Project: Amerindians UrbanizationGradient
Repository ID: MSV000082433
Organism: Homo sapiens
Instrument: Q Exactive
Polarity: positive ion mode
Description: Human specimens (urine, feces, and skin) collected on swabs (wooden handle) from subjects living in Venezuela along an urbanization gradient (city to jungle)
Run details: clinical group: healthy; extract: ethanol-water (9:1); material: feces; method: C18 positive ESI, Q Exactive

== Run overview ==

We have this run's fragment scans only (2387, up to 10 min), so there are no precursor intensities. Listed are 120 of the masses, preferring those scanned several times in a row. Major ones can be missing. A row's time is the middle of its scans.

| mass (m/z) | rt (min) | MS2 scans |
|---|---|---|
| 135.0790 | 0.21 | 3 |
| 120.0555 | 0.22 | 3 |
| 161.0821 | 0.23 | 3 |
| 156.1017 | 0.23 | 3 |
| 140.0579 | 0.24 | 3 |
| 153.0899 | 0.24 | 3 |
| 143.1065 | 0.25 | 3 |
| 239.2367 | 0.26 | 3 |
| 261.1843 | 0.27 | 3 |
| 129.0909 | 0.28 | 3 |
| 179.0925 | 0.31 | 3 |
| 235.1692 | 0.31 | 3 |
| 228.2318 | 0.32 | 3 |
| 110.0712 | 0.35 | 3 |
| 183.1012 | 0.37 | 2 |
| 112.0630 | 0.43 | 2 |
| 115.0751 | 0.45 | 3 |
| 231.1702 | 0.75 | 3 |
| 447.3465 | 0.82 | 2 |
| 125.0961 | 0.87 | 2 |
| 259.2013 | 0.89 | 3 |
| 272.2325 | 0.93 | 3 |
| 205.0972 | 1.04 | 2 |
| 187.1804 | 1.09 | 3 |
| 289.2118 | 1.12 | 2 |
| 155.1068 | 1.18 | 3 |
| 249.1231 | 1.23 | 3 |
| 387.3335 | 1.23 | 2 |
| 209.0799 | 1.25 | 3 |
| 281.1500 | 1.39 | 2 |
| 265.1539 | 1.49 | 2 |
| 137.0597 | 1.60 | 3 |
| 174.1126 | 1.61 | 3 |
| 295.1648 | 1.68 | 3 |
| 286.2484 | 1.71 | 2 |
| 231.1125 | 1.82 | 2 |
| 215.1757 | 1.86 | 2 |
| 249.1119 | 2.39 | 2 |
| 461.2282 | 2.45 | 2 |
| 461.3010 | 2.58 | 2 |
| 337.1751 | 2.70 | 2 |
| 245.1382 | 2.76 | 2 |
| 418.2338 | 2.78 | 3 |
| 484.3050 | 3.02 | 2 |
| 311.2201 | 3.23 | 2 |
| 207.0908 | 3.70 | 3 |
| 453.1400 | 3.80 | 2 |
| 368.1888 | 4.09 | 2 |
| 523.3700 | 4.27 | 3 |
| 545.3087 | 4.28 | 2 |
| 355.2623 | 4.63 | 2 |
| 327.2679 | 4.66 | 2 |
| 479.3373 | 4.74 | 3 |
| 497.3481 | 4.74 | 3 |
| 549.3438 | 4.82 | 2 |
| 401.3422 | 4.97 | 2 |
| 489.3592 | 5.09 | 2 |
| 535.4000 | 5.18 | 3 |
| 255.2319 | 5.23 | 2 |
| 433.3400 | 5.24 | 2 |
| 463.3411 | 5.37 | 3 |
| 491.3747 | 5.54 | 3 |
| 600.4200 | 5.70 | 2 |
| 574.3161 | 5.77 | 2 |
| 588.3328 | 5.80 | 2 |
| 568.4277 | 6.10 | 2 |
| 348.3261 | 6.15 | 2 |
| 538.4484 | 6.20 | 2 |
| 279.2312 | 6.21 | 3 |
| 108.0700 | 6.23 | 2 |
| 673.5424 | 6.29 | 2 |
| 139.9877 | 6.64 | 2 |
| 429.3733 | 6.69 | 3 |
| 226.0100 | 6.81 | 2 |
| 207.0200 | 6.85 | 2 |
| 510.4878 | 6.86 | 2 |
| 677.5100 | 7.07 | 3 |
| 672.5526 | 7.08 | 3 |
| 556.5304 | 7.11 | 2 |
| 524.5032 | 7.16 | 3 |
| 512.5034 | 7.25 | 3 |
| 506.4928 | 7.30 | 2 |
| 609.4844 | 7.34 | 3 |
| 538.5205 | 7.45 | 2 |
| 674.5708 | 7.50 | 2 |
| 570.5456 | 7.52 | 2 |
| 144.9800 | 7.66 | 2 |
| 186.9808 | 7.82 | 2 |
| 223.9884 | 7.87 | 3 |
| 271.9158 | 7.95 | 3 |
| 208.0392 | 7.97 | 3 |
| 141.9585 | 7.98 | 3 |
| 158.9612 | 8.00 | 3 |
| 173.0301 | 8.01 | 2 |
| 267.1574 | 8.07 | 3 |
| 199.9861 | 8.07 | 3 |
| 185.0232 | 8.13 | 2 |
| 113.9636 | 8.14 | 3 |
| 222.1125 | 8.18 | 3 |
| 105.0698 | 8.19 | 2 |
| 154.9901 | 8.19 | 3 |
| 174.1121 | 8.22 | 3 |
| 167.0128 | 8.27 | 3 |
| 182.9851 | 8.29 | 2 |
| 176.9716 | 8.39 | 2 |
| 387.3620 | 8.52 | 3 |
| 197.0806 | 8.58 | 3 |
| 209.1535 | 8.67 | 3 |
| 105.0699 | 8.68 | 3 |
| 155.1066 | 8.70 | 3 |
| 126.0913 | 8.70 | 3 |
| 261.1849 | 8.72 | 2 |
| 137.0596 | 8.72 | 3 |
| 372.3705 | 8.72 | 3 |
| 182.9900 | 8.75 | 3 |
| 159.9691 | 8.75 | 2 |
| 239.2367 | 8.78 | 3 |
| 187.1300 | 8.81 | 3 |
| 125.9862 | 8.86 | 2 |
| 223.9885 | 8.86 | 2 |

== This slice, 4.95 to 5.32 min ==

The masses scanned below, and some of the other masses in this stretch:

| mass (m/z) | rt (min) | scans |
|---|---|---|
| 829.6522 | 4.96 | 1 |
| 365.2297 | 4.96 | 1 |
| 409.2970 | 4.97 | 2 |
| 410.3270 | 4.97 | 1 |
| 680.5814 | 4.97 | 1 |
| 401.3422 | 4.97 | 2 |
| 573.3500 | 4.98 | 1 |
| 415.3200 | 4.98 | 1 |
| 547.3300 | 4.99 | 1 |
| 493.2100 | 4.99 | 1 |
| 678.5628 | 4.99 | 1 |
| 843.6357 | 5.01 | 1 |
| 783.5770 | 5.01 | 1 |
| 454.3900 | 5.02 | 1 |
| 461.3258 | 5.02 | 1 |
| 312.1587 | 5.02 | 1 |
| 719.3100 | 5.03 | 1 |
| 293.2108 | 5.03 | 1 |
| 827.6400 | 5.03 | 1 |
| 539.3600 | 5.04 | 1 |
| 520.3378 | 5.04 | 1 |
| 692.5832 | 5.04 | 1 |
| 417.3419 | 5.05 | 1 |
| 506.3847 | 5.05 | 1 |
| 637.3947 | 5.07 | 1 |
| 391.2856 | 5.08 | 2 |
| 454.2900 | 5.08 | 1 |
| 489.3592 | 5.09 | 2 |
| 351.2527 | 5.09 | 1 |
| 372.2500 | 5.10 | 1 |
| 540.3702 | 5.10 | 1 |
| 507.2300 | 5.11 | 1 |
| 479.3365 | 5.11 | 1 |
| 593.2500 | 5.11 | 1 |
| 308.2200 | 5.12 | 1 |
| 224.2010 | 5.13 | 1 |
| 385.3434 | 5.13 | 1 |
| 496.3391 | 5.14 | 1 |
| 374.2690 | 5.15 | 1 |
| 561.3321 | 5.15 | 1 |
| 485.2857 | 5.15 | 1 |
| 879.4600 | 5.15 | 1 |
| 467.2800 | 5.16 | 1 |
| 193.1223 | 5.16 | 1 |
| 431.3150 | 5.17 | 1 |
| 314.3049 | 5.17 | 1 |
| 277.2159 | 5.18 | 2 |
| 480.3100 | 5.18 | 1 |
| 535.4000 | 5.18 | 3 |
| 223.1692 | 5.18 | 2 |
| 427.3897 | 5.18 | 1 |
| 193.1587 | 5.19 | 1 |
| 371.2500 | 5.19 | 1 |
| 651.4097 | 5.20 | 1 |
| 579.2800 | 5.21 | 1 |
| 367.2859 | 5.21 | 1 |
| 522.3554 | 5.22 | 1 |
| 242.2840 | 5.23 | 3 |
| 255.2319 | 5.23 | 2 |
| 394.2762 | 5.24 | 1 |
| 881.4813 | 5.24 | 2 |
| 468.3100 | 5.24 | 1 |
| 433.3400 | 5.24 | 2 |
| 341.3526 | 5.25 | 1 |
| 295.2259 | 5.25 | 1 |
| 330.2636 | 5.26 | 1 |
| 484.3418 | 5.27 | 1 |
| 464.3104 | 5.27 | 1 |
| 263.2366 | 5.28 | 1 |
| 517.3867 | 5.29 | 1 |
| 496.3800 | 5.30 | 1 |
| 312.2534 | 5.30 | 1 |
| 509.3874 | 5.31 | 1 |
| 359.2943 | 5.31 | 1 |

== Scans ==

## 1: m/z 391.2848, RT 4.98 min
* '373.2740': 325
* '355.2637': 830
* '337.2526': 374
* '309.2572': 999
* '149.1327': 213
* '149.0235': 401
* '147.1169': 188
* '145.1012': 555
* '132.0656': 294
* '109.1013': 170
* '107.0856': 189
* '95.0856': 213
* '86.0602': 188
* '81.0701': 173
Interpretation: [M+H]+, C24H38O4, CC(CCC(=O)O)C1CCC2C3CCC4CC(O)CCC4(C)C3CC(=O)C12C, 12-Ketolithocholic acid [level 2]. Class: Lipids and lipid-like molecules > Steroids and steroid derivatives.
Annotated peaks:
  373.2740 C24H37O3+ loss of H2O
  355.2637 C24H35O2+ loss of 2 H2O
  337.2526 C24H33O+ loss of 3 H2O
  309.2572 C23H33+
  149.1327 C11H17+
  147.1169 C11H15+
  145.1012 C11H13+
  109.1013 C8H13+
  107.0856 C8H11+
  95.0856 C7H11+
  81.0701 C6H9+

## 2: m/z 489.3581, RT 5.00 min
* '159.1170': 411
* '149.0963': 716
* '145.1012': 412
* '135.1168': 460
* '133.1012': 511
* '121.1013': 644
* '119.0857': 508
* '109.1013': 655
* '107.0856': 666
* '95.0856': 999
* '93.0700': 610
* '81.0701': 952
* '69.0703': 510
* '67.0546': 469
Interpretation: Ion formula C30H49O5+; adduct and structure open.
Annotated peaks:
  159.1170 C12H15+
  149.0963 C10H13O+
  145.1012 C11H13+
  135.1168 C10H15+
  133.1012 C10H13+
  119.0857 C9H11+
  109.1013 C8H13+
  107.0856 C8H11+
  95.0856 C7H11+
  93.0700 C7H9+
  81.0701 C6H9+
  69.0703 C5H9+
  67.0546 C5H7+

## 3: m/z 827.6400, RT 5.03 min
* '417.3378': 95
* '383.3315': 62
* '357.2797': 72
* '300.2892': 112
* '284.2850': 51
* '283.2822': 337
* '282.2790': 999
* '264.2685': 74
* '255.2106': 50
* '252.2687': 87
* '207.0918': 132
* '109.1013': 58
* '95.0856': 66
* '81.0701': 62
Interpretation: Low-mass fragments fit 109.1013 C8H13+, 95.0856 C7H11+, 81.0701 C6H9+.

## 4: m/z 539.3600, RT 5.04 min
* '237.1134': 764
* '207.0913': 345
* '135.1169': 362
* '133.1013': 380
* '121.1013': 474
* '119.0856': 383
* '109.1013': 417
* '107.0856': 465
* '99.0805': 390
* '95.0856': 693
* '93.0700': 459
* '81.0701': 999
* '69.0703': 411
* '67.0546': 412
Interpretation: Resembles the [M+H]+ spectrum of Methyl Deoxycholate (COC(=O)CCC(C)C1CCC2C3CCC4CC(O)CCC4(C)C3CC(O)C12C, m/z 407.3156); the precursor differs by +C5H8O4. That gives C30H50O8 ([M+H]+). Treat the relationship as a lead only.
Annotated peaks:
  237.1134 C13H17O4+
  135.1169 C10H15+
  133.1013 C10H13+
  119.0856 C9H11+
  109.1013 C8H13+
  107.0856 C8H11+
  99.0805 C6H11O+
  95.0856 C7H11+
  93.0700 C7H9+
  81.0701 C6H9+
  69.0703 C5H9+
  67.0546 C5H7+

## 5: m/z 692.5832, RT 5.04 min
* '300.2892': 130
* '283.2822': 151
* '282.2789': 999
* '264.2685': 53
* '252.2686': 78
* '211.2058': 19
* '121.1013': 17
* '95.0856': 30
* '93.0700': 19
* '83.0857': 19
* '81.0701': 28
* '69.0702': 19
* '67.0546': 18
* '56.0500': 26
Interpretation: Candidate ion formulas, none certain: C42H78NO6+, score 0.64. If right, neutral C42H74O6, [M+NH4]+. Assuming C42H78NO6+: fragments: 300.2892 C18H38NO2+, 282.2789 C18H36NO+, 264.2685 C18H34N+, 252.2686 C17H34N+.

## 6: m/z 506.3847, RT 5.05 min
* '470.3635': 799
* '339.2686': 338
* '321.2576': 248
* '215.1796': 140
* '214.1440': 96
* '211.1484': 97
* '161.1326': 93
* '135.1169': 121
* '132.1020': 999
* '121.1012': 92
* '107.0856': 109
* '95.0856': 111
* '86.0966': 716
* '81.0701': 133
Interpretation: [M+H]+ of C30H51NO5; probably leucinodeoxycholic acid, CC(C)CC(NC(=O)CCC(C)C1CCC2C3CCC4CC(O)CCC4(C)C3CC(O)C12C)C(=O)O or a near isomer. Likely class: Steroids and steroid derivatives.
Annotated peaks:
  470.3635 C30H48NO3+ loss of 2 H2O
  215.1796 C16H23+
  214.1440 C11H20NO3+
  211.1484 C16H19+
  161.1326 C12H17+
  135.1169 C10H15+
  132.1020 C6H14NO2+
  107.0856 C8H11+
  95.0856 C7H11+
  86.0966 C5H12N+
  81.0701 C6H9+

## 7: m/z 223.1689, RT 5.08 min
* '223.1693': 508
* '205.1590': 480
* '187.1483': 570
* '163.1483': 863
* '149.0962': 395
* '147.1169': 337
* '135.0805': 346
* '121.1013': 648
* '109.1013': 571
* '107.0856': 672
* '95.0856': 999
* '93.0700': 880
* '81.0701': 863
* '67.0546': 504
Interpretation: Ion formula C14H23O2+; adduct and structure open.
Annotated peaks:
  223.1693 C14H23O2+ precursor
  205.1590 C14H21O+ loss of H2O
  187.1483 C14H19+ loss of 2 H2O
  163.1483 C12H19+ loss of C2H4O2
  149.0962 C10H13O+ loss of C4H10O
  147.1169 C11H15+ loss of C3H8O2
  135.0805 C9H11O+ loss of C5H12O
  109.1013 C8H13+
  107.0856 C8H11+
  95.0856 C7H11+
  93.0700 C7H9+
  81.0701 C6H9+
  67.0546 C5H7+

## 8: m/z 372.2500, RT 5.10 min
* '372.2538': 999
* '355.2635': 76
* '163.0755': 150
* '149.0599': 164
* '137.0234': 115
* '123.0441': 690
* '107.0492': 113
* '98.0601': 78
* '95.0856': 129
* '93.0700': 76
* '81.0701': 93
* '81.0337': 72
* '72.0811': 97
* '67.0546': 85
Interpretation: Likely formula C23H33NO3 ([M+H]+, ion C23H34NO3+). Likely class: Phenols.
Annotated peaks:
  372.2538 C23H34NO3+ precursor
  163.0755 C10H11O2+
  149.0599 C9H9O2+
  137.0234 C7H5O3+
  123.0441 C7H7O2+
  107.0492 C7H7O+
  98.0601 C5H8NO+
  95.0856 C7H11+
  93.0700 C7H9+
  81.0701 C6H9+
  81.0337 C5H5O+
  72.0811 C4H10N+
  67.0546 C5H7+
Chance of each structure for C23H33NO3 [M+H]+:
  CC(C)CNC(=O)C=CC=CCCCCCCC=Cc1ccc(O)c(O)c1 (in silico): 0.18
  CC(C)CNC(=O)C=CCCCCCCCC=Cc1ccc2c(c1)OCO2: 0.03
  something else: 0.79

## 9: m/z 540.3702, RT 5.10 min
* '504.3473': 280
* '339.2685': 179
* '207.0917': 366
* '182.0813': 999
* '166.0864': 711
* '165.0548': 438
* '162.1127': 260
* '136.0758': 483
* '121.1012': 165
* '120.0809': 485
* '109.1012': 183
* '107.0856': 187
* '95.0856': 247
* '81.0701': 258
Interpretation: Tentatively tyrosinolithocholic acid, CC(CCC(=O)NC(Cc1ccc(O)cc1)C(=O)O)C1CCC2C3CCC4CC(O)CCC4(C)C3CCC12C or a related isomer (C33H49NO5, [M+H]+). Likely class: Steroids and steroid derivatives.
Annotated peaks:
  504.3473 C33H46NO3+ loss of 2 H2O
  339.2685 C24H35O+
  182.0813 C9H12NO3+
  166.0864 C9H12NO2+
  165.0548 C9H9O3+
  162.1127 C7H16NO3+
  136.0758 C8H10NO+
  120.0809 C8H10N+
  109.1012 C8H13+
  107.0856 C8H11+
  95.0856 C7H11+
  81.0701 C6H9+
Chance of each structure for C33H49NO5 [M+H]+:
  tyrosinolithocholic acid, CC(CCC(=O)NC(Cc1ccc(O)cc1)C(=O)O)C1CCC2C3CCC4CC(O)CCC4(C)C3CCC12C: 0.32
  CC(CCC(=O)NC(Cc1ccc(O)cc1)C(=O)O)C1CCC2C3C(O)CC4CCCCC4(C)C3CCC12C (in silico): 0.04
  something else: 0.64

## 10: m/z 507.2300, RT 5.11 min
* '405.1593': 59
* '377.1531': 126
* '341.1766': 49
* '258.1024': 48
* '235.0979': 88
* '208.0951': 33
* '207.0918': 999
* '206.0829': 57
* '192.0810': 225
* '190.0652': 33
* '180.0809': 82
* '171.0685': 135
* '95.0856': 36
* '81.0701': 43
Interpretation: C27H31ClN6O2, [M+H]+: CCCCC(=O)OCc1c(Cl)nc(CCCC)n1Cc1ccc(-c2ccccc2-c2nnn[nH]2)cc1 or an isomer (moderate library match).
Annotated peaks:
  377.1531 C22H22ClN4+
  258.1024 C17H12N3+
  235.0979 C14H11N4+
  207.0918 C14H11N2+
  192.0810 C14H10N+
  190.0652 C14H8N+
  180.0809 C13H10N+
  171.0685 C8H12ClN2+

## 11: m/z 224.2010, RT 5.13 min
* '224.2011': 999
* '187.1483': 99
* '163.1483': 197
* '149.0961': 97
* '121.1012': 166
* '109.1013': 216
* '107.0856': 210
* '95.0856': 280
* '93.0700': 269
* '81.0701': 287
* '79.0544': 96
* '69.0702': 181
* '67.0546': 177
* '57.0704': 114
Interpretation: Likely formula C14H25NO ([M+H]+, ion C14H26NO+).
Annotated peaks:
  224.2011 C14H26NO+ precursor
  163.1483 C12H19+ loss of C2H7NO
  109.1013 C8H13+
  107.0856 C8H11+
  95.0856 C7H11+
  93.0700 C7H9+
  81.0701 C6H9+
  79.0544 C6H7+
  69.0702 C5H9+
  67.0546 C5H7+
  57.0704 C4H9+

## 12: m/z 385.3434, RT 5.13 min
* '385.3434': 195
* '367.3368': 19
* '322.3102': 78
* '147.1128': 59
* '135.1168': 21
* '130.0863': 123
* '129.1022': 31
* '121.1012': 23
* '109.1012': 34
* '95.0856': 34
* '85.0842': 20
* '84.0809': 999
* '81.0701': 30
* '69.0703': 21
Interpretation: Likely formula C22H44N2O3 ([M+H]+, ion C22H45N2O3+). Likely class: Carboxylic acids and derivatives.
Annotated peaks:
  385.3434 C22H45N2O3+ precursor
  322.3102 C21H40NO+ loss of CH5NO2
  147.1128 C6H15N2O2+
  130.0863 C6H12NO2+
  84.0809 C5H10N+
Chance of each structure for C22H44N2O3 [M+H]+:
  2-amino-6-(hexadecanoylamino)hexanoic acid, CCCCCCCCCCCCCCCC(=O)NCCCCC(N)C(=O)O: 0.18
  Lys-C16:0, CCCCCCCCCCCCCCCC(=O)NC(CCCCN)C(=O)O: 0.12
  something else: 0.70

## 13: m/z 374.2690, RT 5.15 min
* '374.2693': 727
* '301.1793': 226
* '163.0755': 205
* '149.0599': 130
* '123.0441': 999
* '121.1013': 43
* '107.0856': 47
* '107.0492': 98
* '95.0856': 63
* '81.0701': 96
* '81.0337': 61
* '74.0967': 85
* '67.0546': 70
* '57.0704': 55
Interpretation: Ion formula C23H36NO3+; adduct and structure open. Likely class: Phenols.
Annotated peaks:
  374.2693 C23H36NO3+ precursor
  301.1793 C19H25O3+ loss of C4H11N
  163.0755 C10H11O2+
  149.0599 C9H9O2+
  123.0441 C7H7O2+
  107.0856 C8H11+
  107.0492 C7H7O+
  95.0856 C7H11+
  81.0701 C6H9+
  81.0337 C5H5O+
  74.0967 C4H12N+
  67.0546 C5H7+
  57.0704 C4H9+

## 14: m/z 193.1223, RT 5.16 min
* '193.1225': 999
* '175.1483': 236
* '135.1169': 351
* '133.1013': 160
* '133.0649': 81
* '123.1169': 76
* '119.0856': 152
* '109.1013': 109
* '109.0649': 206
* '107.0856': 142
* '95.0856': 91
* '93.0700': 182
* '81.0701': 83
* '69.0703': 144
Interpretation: Ion formula C12H17O2+; adduct and structure open.
Annotated peaks:
  193.1225 C12H17O2+ precursor
  135.1169 C10H15+ loss of C2H2O2
  133.1013 C10H13+ loss of C2H4O2
  133.0649 C9H9O+ loss of C3H8O
  123.1169 C9H15+ loss of C3H2O2
  119.0856 C9H11+ loss of C3H6O2
  109.1013 C8H13+ loss of C4H4O2
  109.0649 C7H9O+ loss of C5H8O
  107.0856 C8H11+ loss of C4H6O2
  95.0856 C7H11+ loss of C5H6O2
  93.0700 C7H9+
  81.0701 C6H9+
  69.0703 C5H9+

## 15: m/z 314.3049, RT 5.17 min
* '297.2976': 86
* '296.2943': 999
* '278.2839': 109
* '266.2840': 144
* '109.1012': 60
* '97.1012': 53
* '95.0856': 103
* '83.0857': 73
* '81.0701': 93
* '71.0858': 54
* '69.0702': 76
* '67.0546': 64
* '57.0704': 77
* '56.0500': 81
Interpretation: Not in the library, but it fragments like SPB 17:1;O2 offset by +28.0313 = +C2H4. Likely C19H39NO2, observed as [M+H]+. Probably C2H4 more (chain two carbons longer, or two methyls); the site is not known. The formula is firmer than the structure.
Annotated peaks:
  296.2943 C19H38NO+ loss of H2O
  278.2839 C19H36N+ loss of 2 H2O
  266.2840 C18H36N+ loss of CH4O2
  109.1012 C8H13+
  97.1012 C7H13+
  95.0856 C7H11+
  83.0857 C6H11+
  81.0701 C6H9+
  71.0858 C5H11+
  69.0702 C5H9+
  67.0546 C5H7+
  57.0704 C4H9+
  56.0500 C3H6N+

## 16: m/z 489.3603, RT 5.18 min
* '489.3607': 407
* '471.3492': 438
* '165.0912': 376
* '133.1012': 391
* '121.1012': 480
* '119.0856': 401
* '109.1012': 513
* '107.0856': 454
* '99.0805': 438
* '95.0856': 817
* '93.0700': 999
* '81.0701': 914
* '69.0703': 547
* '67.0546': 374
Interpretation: Ion formula C30H49O5+; adduct and structure open.
Annotated peaks:
  489.3607 C30H49O5+ precursor
  471.3492 C30H47O4+ loss of H2O
  165.0912 C10H13O2+
  133.1012 C10H13+
  119.0856 C9H11+
  109.1012 C8H13+
  107.0856 C8H11+
  99.0805 C6H11O+
  95.0856 C7H11+
  93.0700 C7H9+
  81.0701 C6H9+
  69.0703 C5H9+
  67.0546 C5H7+

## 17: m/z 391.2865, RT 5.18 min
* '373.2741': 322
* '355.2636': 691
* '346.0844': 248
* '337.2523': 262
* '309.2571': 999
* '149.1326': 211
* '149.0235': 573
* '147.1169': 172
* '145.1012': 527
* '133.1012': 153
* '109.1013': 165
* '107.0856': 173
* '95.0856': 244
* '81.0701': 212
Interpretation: Neutral formula C24H38O4 ([M+H]+); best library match 12-Ketolithocholic acid, SMILES CC(CCC(=O)O)C1CCC2C3CCC4CC(O)CCC4(C)C3CC(=O)C12C. (Steroids and steroid derivatives).
Annotated peaks:
  373.2741 C24H37O3+ loss of H2O
  355.2636 C24H35O2+ loss of 2 H2O
  337.2523 C24H33O+ loss of 3 H2O
  309.2571 C23H33+
  149.1326 C11H17+
  147.1169 C11H15+
  145.1012 C11H13+
  133.1012 C10H13+
  109.1013 C8H13+
  107.0856 C8H11+
  95.0856 C7H11+
  81.0701 C6H9+

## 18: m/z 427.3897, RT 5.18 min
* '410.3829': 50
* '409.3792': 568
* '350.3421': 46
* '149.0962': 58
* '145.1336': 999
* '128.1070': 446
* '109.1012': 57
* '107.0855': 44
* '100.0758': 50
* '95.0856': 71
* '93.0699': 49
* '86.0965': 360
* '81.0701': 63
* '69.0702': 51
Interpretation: Likely formula C25H50N2O3 ([M+H]+, ion C25H51N2O3+).
Annotated peaks:
  409.3792 C25H49N2O2+ loss of H2O
  350.3421 C23H44NO+ loss of C2H7NO2
  149.0962 C10H13O+
  145.1336 C7H17N2O+
  128.1070 C7H14NO+
  109.1012 C8H13+
  107.0855 C8H11+
  100.0758 C5H10NO+
  95.0856 C7H11+
  93.0699 C7H9+
  86.0965 C5H12N+
  81.0701 C6H9+
  69.0702 C5H9+
Chance of each structure for C25H50N2O3 [M+H]+:
  CCCCCCC(O)CCCCCCCCCCC(=O)NCCCCCNC(C)=O (in silico): 0.13
  something else: 0.87

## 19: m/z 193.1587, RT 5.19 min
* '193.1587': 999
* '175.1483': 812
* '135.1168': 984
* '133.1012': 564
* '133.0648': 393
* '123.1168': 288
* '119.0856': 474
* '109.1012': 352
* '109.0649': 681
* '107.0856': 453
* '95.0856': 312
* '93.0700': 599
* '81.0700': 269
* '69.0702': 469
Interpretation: Tentatively Ionone, CC(=O)C=CC1C(C)=CCCC1(C)C (C13H20O, [M+H]+).
Annotated peaks:
  193.1587 C13H21O+ precursor
  175.1483 C13H19+ loss of H2O
  135.1168 C10H15+ loss of C3H6O
  133.1012 C10H13+ loss of C3H8O
  123.1168 C9H15+ loss of C4H6O
  119.0856 C9H11+ loss of C4H10O
  109.1012 C8H13+ loss of C5H8O
  109.0649 C7H9O+ loss of C6H12
  107.0856 C8H11+ loss of C5H10O
  95.0856 C7H11+ loss of C6H10O
  93.0700 C7H9+
  81.0700 C6H9+
  69.0702 C5H9+
Chance of each structure for C13H20O [M+H]+:
  Ionone, CC(=O)C=CC1C(C)=CCCC1(C)C: 0.65
  pseudoionone, CC(=O)C=CC=C(C)CCC=C(C)C: 0.09
  something else: 0.26

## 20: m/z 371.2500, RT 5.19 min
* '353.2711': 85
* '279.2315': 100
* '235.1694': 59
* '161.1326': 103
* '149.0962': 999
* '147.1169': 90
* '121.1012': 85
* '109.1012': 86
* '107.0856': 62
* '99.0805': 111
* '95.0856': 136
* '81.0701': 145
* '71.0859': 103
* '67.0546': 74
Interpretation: Low-mass fragments fit 161.1326 C12H17+, 147.1169 C11H15+, 109.1012 C8H13+, 107.0856 C8H11+, 95.0856 C7H11+, 81.0701 C6H9+, 71.0859 C5H11+, 67.0546 C5H7+.

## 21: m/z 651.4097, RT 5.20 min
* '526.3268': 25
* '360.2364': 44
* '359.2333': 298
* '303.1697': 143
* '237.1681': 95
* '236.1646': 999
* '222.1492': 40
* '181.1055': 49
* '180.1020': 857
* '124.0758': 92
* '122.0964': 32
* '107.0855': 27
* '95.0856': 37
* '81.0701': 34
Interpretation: Ion formula probably C31H64KO11+. This ion alone may not settle the call. Much of the strong signal is not assigned to this ion.

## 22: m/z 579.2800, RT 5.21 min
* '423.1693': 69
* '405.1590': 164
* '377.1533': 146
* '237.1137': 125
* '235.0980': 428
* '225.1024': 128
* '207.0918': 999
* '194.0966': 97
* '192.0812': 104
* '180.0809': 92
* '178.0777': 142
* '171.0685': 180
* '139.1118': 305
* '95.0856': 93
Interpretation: Ion formula probably C31H40ClN6O3+.
Annotated peaks:
  423.1693 C22H24ClN6O+
  405.1590 C22H22ClN6+
  377.1533 C22H22ClN4+
  237.1137 C14H13N4+
  235.0980 C14H11N4+
  225.1024 C14H13N2O+
  207.0918 C14H11N2+
  194.0966 C14H12N+
  192.0812 C14H10N+
  180.0809 C13H10N+
  178.0777 C14H10+•
  171.0685 C8H12ClN2+
  139.1118 C9H15O+
  95.0856 C7H11+

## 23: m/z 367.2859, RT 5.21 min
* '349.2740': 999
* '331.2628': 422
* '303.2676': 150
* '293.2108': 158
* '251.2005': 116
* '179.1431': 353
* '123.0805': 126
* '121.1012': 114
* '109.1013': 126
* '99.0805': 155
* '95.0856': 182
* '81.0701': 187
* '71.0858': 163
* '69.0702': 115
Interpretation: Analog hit: FA 18:2;O | [M+H]+ | delta +70.0419 | +C4H6O. Likely C22H38O4, observed as [M+H]+. The formula is firmer than the structure.
Annotated peaks:
  349.2740 C22H37O3+ loss of H2O
  331.2628 C22H35O2+ loss of 2 H2O
  303.2676 C21H35O+ loss of CH2O2 + H2O
  293.2108 C18H29O3+ loss of C4H10O
  251.2005 C16H27O2+
  179.1431 C12H19O+
  109.1013 C8H13+
  99.0805 C6H11O+
  95.0856 C7H11+
  81.0701 C6H9+

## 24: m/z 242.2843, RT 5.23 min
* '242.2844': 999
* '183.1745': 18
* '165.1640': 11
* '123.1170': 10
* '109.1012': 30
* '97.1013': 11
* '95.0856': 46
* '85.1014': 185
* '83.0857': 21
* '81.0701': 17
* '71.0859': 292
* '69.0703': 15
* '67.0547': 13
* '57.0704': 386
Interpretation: Ion formula C16H36N+; adduct and structure open. Likely class: Organonitrogen compounds.
Annotated peaks:
  242.2844 C16H36N+ precursor
  85.1014 C6H13+
  83.0857 C6H11+
  71.0859 C5H11+
  57.0704 C4H9+

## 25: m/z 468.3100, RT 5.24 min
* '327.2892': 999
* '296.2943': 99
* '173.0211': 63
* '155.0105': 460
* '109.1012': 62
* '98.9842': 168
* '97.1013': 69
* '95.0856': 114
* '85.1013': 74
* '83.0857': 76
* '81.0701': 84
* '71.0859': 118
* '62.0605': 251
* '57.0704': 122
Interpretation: Fragments are those of a lysophosphatidylethanolamine. Mass fits LPE 17:0, C22H46NO7P, as [M+H]+.
Annotated peaks:
  327.2892 C20H39O3+
  296.2943 C19H38NO+
  173.0211 C3H10O6P+
  155.0105 C3H8O5P+
  109.1012 C8H13+
  98.9842 H4O4P+
  97.1013 C7H13+
  95.0856 C7H11+
  85.1013 C6H13+
  83.0857 C6H11+
  81.0701 C6H9+
  71.0859 C5H11+
  62.0605 C2H8NO+
  57.0704 C4H9+

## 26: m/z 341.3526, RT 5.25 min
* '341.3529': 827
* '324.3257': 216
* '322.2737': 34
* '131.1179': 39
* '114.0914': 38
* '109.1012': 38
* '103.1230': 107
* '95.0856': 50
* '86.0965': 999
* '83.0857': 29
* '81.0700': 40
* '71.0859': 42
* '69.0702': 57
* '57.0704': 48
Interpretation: Likely formula C21H44N2O ([M+H]+, ion C21H45N2O+). Likely class: Fatty Acyls.
Annotated peaks:
  341.3529 C21H45N2O+ precursor
  324.3257 C21H42NO+ loss of NH3
  103.1230 C5H15N2+
  95.0856 C7H11+
  86.0965 C5H12N+
  81.0700 C6H9+
  71.0859 C5H11+
  69.0702 C5H9+
  57.0704 C4H9+
Chance of each structure for C21H44N2O [M+H]+:
  N-(5-aminopentyl)hexadecanamide, CCCCCCCCCCCCCCCC(=O)NCCCCCN (in silico): 0.11
  something else: 0.89

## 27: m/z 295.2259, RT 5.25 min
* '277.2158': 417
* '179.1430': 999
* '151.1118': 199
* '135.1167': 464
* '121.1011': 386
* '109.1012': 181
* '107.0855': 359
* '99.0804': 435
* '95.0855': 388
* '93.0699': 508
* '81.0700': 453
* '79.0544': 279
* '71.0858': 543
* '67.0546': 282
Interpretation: FA 18:3;O, C18H30O3, [M+H]+ (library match). Belongs to fatty acid.
Annotated peaks:
  277.2158 C18H29O2+ loss of H2O
  179.1430 C12H19O+
  151.1118 C10H15O+
  135.1167 C10H15+
  109.1012 C8H13+
  107.0855 C8H11+
  99.0804 C6H11O+
  95.0855 C7H11+
  93.0699 C7H9+
  81.0700 C6H9+
  79.0544 C6H7+
  71.0858 C5H11+
  67.0546 C5H7+

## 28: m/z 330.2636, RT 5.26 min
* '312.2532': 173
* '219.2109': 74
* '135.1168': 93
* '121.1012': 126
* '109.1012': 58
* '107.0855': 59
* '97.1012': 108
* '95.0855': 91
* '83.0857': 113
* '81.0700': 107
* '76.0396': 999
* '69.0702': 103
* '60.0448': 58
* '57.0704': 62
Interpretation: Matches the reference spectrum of 3-hydroxyhexadecanoyl glycine. Formula C18H35NO4, ion [M+H]+, structure OC(CCCCCCCCCCCCC)CC(=O)NCC(=O)O. Branching and double-bond position are not determined by this spectrum. (Carboxylic acids and derivatives).
Annotated peaks:
  312.2532 C18H34NO3+ loss of H2O
  219.2109 C16H27+
  135.1168 C10H15+
  109.1012 C8H13+
  107.0855 C8H11+
  97.1012 C7H13+
  95.0855 C7H11+
  83.0857 C6H11+
  81.0700 C6H9+
  76.0396 C2H6NO2+
  69.0702 C5H9+
  57.0704 C4H9+

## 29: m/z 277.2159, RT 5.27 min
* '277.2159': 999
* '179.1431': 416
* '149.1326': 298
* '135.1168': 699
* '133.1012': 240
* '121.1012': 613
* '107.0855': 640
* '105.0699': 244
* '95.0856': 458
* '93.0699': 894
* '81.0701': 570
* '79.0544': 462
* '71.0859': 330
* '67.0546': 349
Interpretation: Appears at about the same time as scan 27, and the two masses fit one molecule, C18H30O3, as [M+H]+ there and [M+H-H2O]+ here. So this ion is probably C18H29O2+.
Annotated peaks:
  277.2159 C18H29O2+ precursor
  179.1431 C12H19O+ loss of C6H10O
  149.1326 C11H17+
  135.1168 C10H15+
  133.1012 C10H13+
  107.0855 C8H11+
  105.0699 C8H9+
  95.0856 C7H11+
  93.0699 C7H9+
  81.0701 C6H9+
  79.0544 C6H7+
  71.0859 C5H11+
  67.0546 C5H7+

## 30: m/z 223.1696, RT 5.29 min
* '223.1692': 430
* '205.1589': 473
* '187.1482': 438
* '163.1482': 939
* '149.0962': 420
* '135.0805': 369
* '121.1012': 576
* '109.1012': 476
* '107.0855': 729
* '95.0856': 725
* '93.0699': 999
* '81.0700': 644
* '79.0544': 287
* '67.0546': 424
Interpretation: Level 3: related to the [M+H-H2O]+ ion of 5-hydroxyculmorin, CC1(C)C(O)CCC2(C)C3C(O)CC2(C)C(O)C31, with -CH2 (-14.0157 Da). Ion formula C14H23O2+. The link is tentative.
Annotated peaks:
  223.1692 C14H23O2+ precursor
  205.1589 C14H21O+ loss of H2O
  187.1482 C14H19+ loss of 2 H2O
  163.1482 C12H19+ loss of C2H4O2
  149.0962 C10H13O+ loss of C4H10O
  135.0805 C9H11O+ loss of C5H12O
  109.1012 C8H13+
  107.0855 C8H11+
  95.0856 C7H11+
  93.0699 C7H9+
  81.0700 C6H9+
  79.0544 C6H7+
  67.0546 C5H7+

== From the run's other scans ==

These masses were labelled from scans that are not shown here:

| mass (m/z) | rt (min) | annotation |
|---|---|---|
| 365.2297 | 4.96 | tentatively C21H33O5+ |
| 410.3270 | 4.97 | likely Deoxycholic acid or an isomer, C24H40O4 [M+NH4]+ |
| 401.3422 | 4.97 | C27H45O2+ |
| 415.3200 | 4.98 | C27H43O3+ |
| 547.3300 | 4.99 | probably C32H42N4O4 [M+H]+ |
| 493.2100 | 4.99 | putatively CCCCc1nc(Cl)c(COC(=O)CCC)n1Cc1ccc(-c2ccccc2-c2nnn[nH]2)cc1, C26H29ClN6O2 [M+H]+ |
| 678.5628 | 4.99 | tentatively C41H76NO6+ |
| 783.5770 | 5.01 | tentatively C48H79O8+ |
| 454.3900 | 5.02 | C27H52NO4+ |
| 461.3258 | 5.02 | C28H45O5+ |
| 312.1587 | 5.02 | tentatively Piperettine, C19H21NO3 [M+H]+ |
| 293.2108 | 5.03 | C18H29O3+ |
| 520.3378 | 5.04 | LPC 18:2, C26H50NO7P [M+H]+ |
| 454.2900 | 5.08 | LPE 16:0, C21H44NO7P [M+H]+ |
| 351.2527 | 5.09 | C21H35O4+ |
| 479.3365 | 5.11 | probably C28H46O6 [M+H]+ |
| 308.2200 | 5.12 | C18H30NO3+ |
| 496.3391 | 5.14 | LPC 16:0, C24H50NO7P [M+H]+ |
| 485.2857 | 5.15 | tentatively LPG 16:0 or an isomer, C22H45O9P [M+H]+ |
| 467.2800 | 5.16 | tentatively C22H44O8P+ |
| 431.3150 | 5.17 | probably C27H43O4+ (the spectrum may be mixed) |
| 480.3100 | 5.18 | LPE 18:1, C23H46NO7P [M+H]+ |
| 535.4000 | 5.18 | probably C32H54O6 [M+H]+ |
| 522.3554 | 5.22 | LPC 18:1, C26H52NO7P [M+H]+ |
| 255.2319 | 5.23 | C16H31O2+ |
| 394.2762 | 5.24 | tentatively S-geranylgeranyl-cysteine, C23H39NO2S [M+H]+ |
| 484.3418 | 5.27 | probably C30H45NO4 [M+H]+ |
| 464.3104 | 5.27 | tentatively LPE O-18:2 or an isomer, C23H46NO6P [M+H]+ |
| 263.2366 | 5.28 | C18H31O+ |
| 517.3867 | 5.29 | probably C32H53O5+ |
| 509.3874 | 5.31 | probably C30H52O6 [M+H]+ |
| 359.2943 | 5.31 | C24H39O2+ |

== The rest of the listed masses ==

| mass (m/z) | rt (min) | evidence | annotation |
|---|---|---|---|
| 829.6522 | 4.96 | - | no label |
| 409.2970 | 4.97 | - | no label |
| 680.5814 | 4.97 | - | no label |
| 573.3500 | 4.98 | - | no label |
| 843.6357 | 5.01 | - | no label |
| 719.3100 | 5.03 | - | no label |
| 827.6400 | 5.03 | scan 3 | no label |
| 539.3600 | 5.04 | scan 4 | probably C30H50O8 [M+H]+ |
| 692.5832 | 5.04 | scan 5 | no label |
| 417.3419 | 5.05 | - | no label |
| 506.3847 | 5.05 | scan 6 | likely leucinodeoxycholic acid or an isomer, C30H51NO5 [M+H]+ |
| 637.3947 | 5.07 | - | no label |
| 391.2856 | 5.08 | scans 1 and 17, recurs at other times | putatively 12-Ketolithocholic acid, C24H38O4 [M+H]+ (perhaps background, or a peak's tail) |
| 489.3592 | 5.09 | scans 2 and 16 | C30H49O5+ |
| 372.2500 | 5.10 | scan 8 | probably C23H33NO3 [M+H]+ |
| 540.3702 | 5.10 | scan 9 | tentatively tyrosinolithocholic acid or an isomer, C33H49NO5 [M+H]+ |
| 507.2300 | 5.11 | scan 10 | tentatively CCCCC(=O)OCc1c(Cl)nc(CCCC)n1Cc1ccc(-c2ccccc2-c2nnn[nH]2)cc1 or an isomer, C27H31ClN6O2 [M+H]+ |
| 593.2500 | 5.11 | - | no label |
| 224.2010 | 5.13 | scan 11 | probably C14H25NO [M+H]+ |
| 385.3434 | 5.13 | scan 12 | probably C22H44N2O3 [M+H]+ |
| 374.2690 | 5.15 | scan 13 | C23H36NO3+ |
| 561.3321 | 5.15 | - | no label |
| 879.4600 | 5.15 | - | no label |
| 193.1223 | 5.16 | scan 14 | C12H17O2+ |
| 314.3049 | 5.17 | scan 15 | probably C19H39NO2 [M+H]+ |
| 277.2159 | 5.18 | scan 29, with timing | probably [M+H-H2O]+ of the molecule that gives 295.2259 (putatively FA 18:3;O) |
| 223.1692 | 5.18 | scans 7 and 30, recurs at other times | C14H23O2+ (perhaps background, or a peak's tail) |
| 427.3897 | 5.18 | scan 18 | probably C25H50N2O3 [M+H]+ |
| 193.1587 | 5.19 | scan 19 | tentatively Ionone, C13H20O [M+H]+ |
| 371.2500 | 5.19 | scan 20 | no label |
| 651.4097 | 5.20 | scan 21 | tentatively C31H64KO11+ (the spectrum may be mixed) |
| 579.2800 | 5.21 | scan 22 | tentatively C31H40ClN6O3+ |
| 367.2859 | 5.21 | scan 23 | probably C22H38O4 [M+H]+ |
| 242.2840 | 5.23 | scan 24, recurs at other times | C16H36N+ (perhaps background, or a peak's tail) |
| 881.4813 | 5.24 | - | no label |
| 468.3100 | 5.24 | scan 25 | LPE 17:0, C22H46NO7P [M+H]+ |
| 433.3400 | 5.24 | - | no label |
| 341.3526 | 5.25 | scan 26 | probably C21H44N2O [M+H]+ |
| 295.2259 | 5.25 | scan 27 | putatively FA 18:3;O, C18H30O3 [M+H]+ |
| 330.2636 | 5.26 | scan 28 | putatively 3-hydroxyhexadecanoyl glycine or an isomer, C18H35NO4 [M+H]+ |
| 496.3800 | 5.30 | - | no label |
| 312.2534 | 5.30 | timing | probably [M+NH4]+ of the molecule that gives 295.2259 (putatively FA 18:3;O) |

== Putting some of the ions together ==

- At 5.25 min, 3 masses probably come from one molecule, putatively FA 18:3;O (C18H30O3): 295.2259 [M+H]+, 312.2534 [M+NH4]+ and 277.2159 [M+H-H2O]+.